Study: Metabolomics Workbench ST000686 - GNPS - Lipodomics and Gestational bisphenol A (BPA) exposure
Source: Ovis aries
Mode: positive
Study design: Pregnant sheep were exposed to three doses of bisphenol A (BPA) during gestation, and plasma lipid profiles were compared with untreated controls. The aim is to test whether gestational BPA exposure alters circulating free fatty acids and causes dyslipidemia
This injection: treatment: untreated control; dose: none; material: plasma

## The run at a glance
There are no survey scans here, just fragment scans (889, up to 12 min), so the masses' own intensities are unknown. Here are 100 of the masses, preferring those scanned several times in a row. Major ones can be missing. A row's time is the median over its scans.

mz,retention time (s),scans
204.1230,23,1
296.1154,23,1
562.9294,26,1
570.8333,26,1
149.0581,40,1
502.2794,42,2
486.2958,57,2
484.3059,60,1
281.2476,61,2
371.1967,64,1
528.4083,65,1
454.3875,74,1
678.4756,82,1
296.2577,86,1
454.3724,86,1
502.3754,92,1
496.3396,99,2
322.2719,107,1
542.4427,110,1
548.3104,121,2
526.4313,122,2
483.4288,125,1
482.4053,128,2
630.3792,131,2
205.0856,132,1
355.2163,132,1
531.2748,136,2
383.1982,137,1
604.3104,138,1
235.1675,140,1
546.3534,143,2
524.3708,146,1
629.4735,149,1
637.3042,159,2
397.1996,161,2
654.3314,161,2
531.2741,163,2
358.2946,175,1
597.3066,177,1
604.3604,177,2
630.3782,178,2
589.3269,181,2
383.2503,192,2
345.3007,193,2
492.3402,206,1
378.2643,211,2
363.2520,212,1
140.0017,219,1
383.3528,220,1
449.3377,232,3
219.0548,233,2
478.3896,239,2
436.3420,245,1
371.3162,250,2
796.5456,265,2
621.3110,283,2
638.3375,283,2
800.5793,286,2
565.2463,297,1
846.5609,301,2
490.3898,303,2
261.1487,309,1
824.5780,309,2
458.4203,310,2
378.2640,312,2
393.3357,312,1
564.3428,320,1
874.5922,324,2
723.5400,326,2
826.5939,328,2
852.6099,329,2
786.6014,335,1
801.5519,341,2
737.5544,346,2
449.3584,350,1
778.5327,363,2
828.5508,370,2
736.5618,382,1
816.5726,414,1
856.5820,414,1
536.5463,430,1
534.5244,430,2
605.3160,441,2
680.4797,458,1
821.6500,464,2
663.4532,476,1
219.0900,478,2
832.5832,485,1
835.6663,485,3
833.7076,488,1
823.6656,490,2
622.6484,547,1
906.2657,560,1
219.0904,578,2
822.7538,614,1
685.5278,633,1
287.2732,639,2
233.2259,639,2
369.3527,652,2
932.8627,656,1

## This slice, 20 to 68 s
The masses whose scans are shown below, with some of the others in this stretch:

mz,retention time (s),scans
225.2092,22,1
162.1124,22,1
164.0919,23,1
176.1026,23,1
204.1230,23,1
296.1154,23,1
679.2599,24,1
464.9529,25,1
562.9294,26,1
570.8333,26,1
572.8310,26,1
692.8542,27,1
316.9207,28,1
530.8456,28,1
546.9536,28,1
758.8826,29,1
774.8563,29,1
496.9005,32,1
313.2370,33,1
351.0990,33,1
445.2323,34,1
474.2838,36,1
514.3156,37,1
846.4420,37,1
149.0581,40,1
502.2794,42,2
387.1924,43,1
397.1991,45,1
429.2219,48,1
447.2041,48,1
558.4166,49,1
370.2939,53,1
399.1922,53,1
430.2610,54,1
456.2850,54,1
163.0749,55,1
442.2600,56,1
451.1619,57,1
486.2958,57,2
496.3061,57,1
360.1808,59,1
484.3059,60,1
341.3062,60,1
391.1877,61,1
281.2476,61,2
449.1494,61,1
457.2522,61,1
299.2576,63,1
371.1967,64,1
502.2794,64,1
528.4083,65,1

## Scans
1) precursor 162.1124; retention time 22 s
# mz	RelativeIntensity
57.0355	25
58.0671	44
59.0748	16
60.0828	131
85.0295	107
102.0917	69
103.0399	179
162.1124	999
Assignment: Ion formula C7H16NO3+; adduct and structure open. Likely class: Organonitrogen compounds.
Peak formulas, by exact mass:
  162.1124 C7H16NO3+ precursor
  103.0399 C4H7O3+ loss of C3H9N
  102.0917 C5H12NO+ loss of C2H4O2
  85.0295 C4H5O2+

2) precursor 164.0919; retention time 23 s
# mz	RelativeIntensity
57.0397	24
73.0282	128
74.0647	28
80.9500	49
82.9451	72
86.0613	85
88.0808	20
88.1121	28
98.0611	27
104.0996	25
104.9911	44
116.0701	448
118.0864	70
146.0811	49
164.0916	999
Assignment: C6H14NO4+; most likely C6H13NO4 as [M+H]+. No structure assigned.
Peak formulas, by exact mass:
  164.0916 C6H14NO4+ precursor
  146.0811 C6H12NO3+ loss of H2O
  118.0864 C5H12NO2+ loss of CH2O2
  116.0701 C5H10NO2+ loss of CH4O2
  98.0611 C5H8NO+
  73.0282 C3H5O2+ loss of C3H9NO2

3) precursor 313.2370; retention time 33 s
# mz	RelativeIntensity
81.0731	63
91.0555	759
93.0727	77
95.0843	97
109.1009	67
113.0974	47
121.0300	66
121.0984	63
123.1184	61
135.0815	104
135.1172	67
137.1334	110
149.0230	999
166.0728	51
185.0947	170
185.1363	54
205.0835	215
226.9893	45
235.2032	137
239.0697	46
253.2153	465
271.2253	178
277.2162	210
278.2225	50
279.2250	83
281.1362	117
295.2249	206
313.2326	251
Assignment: Best ion formula, uncertain: C18H33O4+. The call may need more than this one scan.

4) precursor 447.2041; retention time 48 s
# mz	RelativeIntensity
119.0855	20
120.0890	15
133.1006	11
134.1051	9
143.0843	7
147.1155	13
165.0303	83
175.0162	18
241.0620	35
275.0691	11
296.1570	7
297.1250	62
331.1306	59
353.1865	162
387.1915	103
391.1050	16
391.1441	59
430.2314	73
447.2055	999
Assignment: Small ions: 133.1006 C10H13+, 119.0855 C9H11+.

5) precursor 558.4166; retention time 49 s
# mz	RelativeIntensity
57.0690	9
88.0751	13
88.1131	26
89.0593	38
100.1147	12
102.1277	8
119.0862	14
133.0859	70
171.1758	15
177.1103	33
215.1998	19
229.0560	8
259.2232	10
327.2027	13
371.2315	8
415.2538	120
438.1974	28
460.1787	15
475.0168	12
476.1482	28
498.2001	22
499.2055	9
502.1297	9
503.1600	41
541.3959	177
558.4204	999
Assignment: [M+NH4]+ of C27H56O10; best candidate, uncertain: CCCCCCCCCOCCOCCOCCOCCOCCOCCOCCOCCOCCO.
Possible structures for C27H56O10 [M+NH4]+ (probability):
  CCCCCCCCCOCCOCCOCCOCCOCCOCCOCCOCCOCCO (0.54)
  none of these (0.46)
Peak formulas, by exact mass:
  558.4204 C27H60NO10+ precursor
  541.3959 C27H57O10+ loss of NH3
  415.2538 C18H39O10+ loss of C9H21N
  327.2027 C14H31O8+
  229.0560 C6H13O9+
  215.1998 C13H27O2+
  133.0859 C6H13O3+
  119.0862 C9H11+
  89.0593 C4H9O2+
  57.0690 C4H9+

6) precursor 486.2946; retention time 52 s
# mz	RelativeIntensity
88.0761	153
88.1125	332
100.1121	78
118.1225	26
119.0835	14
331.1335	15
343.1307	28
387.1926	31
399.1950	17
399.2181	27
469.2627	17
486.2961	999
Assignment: Small ions: 118.1225 C6H16NO+, 100.1121 C6H14N+, 88.1125 C5H14N+, 88.0761 C4H10NO+. Tentative formulas, best first: C25H45NO6P+ 0.12.

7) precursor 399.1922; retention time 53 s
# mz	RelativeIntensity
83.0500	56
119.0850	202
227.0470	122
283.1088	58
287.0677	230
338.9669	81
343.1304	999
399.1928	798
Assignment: Neutral losses: C4H8 to 343.1304. Small ions: 119.0850 C9H11+, 83.0500 C5H7O+.

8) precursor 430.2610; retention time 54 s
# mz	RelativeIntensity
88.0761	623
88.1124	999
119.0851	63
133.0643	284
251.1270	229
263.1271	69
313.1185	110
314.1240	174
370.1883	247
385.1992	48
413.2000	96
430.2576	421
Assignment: Small ions: 119.0851 C9H11+, 88.1124 C5H14N+, 88.0761 C4H10NO+. Tentative formulas, best first: C25H36NO5+ 0.11.

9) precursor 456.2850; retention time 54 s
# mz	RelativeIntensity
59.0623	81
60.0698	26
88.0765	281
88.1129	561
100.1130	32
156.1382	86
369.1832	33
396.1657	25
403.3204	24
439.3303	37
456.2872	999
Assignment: Small ions: 100.1130 C6H14N+, 88.1129 C5H14N+, 88.0765 C4H10NO+. Tentative formulas, best first: C26H38N3O4+ 0.19.

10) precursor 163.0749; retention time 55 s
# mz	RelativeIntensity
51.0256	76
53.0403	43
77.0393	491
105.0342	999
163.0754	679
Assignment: Ion formula C10H11O2+; adduct and structure open.
Possible structures (probability):
  Allyl benzoate, C=CCOC(=O)c1ccccc1 as [M+H]+ (0.32)
  Benzoylacetone, CC(=O)CC(=O)c1ccccc1 as [M+H]+ (0.07)
  cyclopropyl benzoate, O=C(OC1CC1)c1ccccc1 as [M+H]+ (0.04)
  3-hydroxypropyl benzoate, O=C(OCCCO)c1ccccc1 as [M+H-H2O]+ (0.03)
  2-hydroxypropyl benzoate, CC(O)COC(=O)c1ccccc1 as [M+H-H2O]+ (0.03)
  none of these (0.51)
Peak formulas, by exact mass:
  163.0754 C10H11O2+ precursor
  105.0342 C7H5O+ loss of C3H6O
  77.0393 C6H5+ loss of C4H6O2

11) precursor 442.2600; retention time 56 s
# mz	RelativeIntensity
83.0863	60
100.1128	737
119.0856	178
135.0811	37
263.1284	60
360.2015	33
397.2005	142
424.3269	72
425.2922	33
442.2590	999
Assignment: Neutral losses: C2H7N to 397.2005. Small ions: 135.0811 C9H11O+, 119.0856 C9H11+, 100.1128 C6H14N+, 83.0863 C6H11+. Tentative formulas, best first: C26H36NO5+ 0.37; C23H40NO5S+ 0.08.

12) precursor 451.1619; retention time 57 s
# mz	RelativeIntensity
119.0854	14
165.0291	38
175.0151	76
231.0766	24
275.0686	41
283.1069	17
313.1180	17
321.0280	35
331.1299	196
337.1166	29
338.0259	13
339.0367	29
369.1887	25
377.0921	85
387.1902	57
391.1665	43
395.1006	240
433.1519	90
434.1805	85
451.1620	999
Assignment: Neutral losses: H2O to 433.1519, C4H8 to 395.1006. Small ions: 119.0854 C9H11+. Tentative formulas, best first: C23H23N4O6+ 0.48.

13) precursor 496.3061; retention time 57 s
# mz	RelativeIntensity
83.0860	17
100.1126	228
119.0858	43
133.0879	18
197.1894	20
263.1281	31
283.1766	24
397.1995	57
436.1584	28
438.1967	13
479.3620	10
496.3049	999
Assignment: Small ions: 119.0858 C9H11+, 100.1126 C6H14N+, 83.0860 C6H11+. Tentative formulas, best first: C30H42NO5+ 0.49.

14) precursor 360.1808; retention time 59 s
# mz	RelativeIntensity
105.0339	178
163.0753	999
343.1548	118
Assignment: [M+NH4]+ of C20H22O5; a weak lead is Di(propylene glycol) dibenzoate, CC(COCC(C)OC(=O)c1ccccc1)OC(=O)c1ccccc1 or something close to it.
Possible structures for C20H22O5 [M+NH4]+ (probability):
  Di(propylene glycol) dibenzoate, CC(COCC(C)OC(=O)c1ccccc1)OC(=O)c1ccccc1 (0.29)
  2-(2-benzoyloxypropoxy)propyl benzoate, CC(COC(=O)c1ccccc1)OCC(C)OC(=O)c1ccccc1 (0.10)
  2-(1-benzoyloxypropan-2-yloxy)propyl benzoate, CC(COC(=O)c1ccccc1)OC(C)COC(=O)c1ccccc1 (0.08)
  3-(3-benzoyloxypropoxy)propyl benzoate, O=C(OCCCOCCCOC(=O)c1ccccc1)c1ccccc1 (0.07)
  none of these (0.46)
Peak formulas, by exact mass:
  343.1548 C20H23O5+ loss of NH3
  163.0753 C10H11O2+ loss of C10H15NO3
  105.0339 C7H5O+

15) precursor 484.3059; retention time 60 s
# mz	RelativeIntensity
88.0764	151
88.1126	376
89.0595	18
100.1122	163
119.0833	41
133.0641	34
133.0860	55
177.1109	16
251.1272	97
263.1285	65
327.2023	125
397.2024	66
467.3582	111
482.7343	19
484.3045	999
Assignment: Tentative formulas, best first: C29H42NO5+ 0.61. If C29H42NO5+: assigned ions: 397.2024 C24H29O5+, 263.1285 C15H19O4+, 251.1272 C14H19O4+, 133.0641 C9H9O+, 100.1122 C6H14N+, 88.1126 C5H14N+, 88.0764 C4H10NO+.

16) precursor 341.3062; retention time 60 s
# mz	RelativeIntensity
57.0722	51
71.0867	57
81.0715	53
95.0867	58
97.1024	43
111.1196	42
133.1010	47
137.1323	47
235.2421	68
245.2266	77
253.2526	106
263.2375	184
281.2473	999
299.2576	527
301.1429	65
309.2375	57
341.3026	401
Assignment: C21H41O3+; most likely C21H40O3 as [M+H]+. No structure assigned.
Peak formulas, by exact mass:
  341.3026 C21H41O3+ precursor
  299.2576 C18H35O3+ loss of C3H6
  281.2473 C18H33O2+ loss of C3H8O
  263.2375 C18H31O+
  253.2526 C17H33O+ loss of C4H8O2
  245.2266 C18H29+
  235.2421 C17H31+ loss of C4H10O3
  137.1323 C10H17+
  133.1010 C10H13+

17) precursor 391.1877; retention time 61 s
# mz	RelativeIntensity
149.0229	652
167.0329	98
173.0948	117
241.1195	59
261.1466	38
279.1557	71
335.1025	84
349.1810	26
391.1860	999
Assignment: Tentative formulas, best first: C23H28NaO4+ 0.14. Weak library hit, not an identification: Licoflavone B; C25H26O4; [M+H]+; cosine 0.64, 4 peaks.

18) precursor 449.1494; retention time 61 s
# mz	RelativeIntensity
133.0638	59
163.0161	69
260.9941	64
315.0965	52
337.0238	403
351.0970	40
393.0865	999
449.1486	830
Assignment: Neutral losses: C4H8 to 393.0865. Tentative formulas, best first: C20H25N4O6S+ 0.21.

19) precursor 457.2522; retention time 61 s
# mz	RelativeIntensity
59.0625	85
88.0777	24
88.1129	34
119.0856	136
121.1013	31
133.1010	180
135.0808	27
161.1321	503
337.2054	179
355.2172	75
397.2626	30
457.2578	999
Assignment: Small ions: 161.1321 C12H17+, 135.0808 C9H11O+, 133.1010 C10H13+, 121.1013 C9H13+, 119.0856 C9H11+, 88.1129 C5H14N+. Tentative formulas, best first: C26H37N2O3S+ 0.20.

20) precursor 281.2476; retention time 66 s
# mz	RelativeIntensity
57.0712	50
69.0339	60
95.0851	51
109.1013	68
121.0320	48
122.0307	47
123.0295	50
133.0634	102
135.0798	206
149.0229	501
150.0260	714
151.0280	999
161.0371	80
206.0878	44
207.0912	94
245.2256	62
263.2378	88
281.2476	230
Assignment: Best ion formula, uncertain: C18H33O2+. This ion alone may not settle the call. Much of the strong signal is not assigned to this ion.

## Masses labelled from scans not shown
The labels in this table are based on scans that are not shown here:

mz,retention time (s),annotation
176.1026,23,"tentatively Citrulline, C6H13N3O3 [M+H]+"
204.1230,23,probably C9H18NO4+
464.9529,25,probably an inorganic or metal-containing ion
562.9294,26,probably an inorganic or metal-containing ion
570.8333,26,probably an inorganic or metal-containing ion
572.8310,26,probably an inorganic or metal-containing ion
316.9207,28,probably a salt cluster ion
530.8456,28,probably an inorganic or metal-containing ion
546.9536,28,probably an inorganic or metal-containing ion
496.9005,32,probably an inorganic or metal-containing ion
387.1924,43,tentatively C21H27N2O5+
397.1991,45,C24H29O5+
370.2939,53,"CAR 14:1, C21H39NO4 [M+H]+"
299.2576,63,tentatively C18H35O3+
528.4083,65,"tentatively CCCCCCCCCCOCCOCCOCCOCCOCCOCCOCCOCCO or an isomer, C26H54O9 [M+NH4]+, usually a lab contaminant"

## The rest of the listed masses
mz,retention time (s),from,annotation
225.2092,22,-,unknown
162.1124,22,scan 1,C7H16NO3+
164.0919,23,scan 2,probably C6H13NO4 [M+H]+
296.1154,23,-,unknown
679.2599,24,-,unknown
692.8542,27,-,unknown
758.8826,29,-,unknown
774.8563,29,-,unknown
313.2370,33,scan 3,tentatively C18H33O4+
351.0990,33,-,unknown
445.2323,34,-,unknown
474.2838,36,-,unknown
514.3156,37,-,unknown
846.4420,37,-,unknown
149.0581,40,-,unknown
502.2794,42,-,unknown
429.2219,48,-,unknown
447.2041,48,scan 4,unknown
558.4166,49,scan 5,"tentatively CCCCCCCCCOCCOCCOCCOCCOCCOCCOCCOCCOCCO, C27H56O10 [M+NH4]+, usually a lab contaminant"
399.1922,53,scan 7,unknown
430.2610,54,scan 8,unknown
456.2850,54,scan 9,unknown
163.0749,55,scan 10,C10H11O2+
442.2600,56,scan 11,unknown
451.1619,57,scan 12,unknown
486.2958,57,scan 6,unknown
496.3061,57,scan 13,unknown
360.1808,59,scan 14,"tentatively Di(propylene glycol) dibenzoate or an isomer, C20H22O5 [M+NH4]+, usually a lab contaminant"
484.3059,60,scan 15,unknown
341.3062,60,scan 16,probably C21H40O3 [M+H]+
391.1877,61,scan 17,unknown
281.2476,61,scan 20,tentatively C18H33O2+ (the spectrum may be mixed)
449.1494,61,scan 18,unknown
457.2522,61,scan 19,unknown
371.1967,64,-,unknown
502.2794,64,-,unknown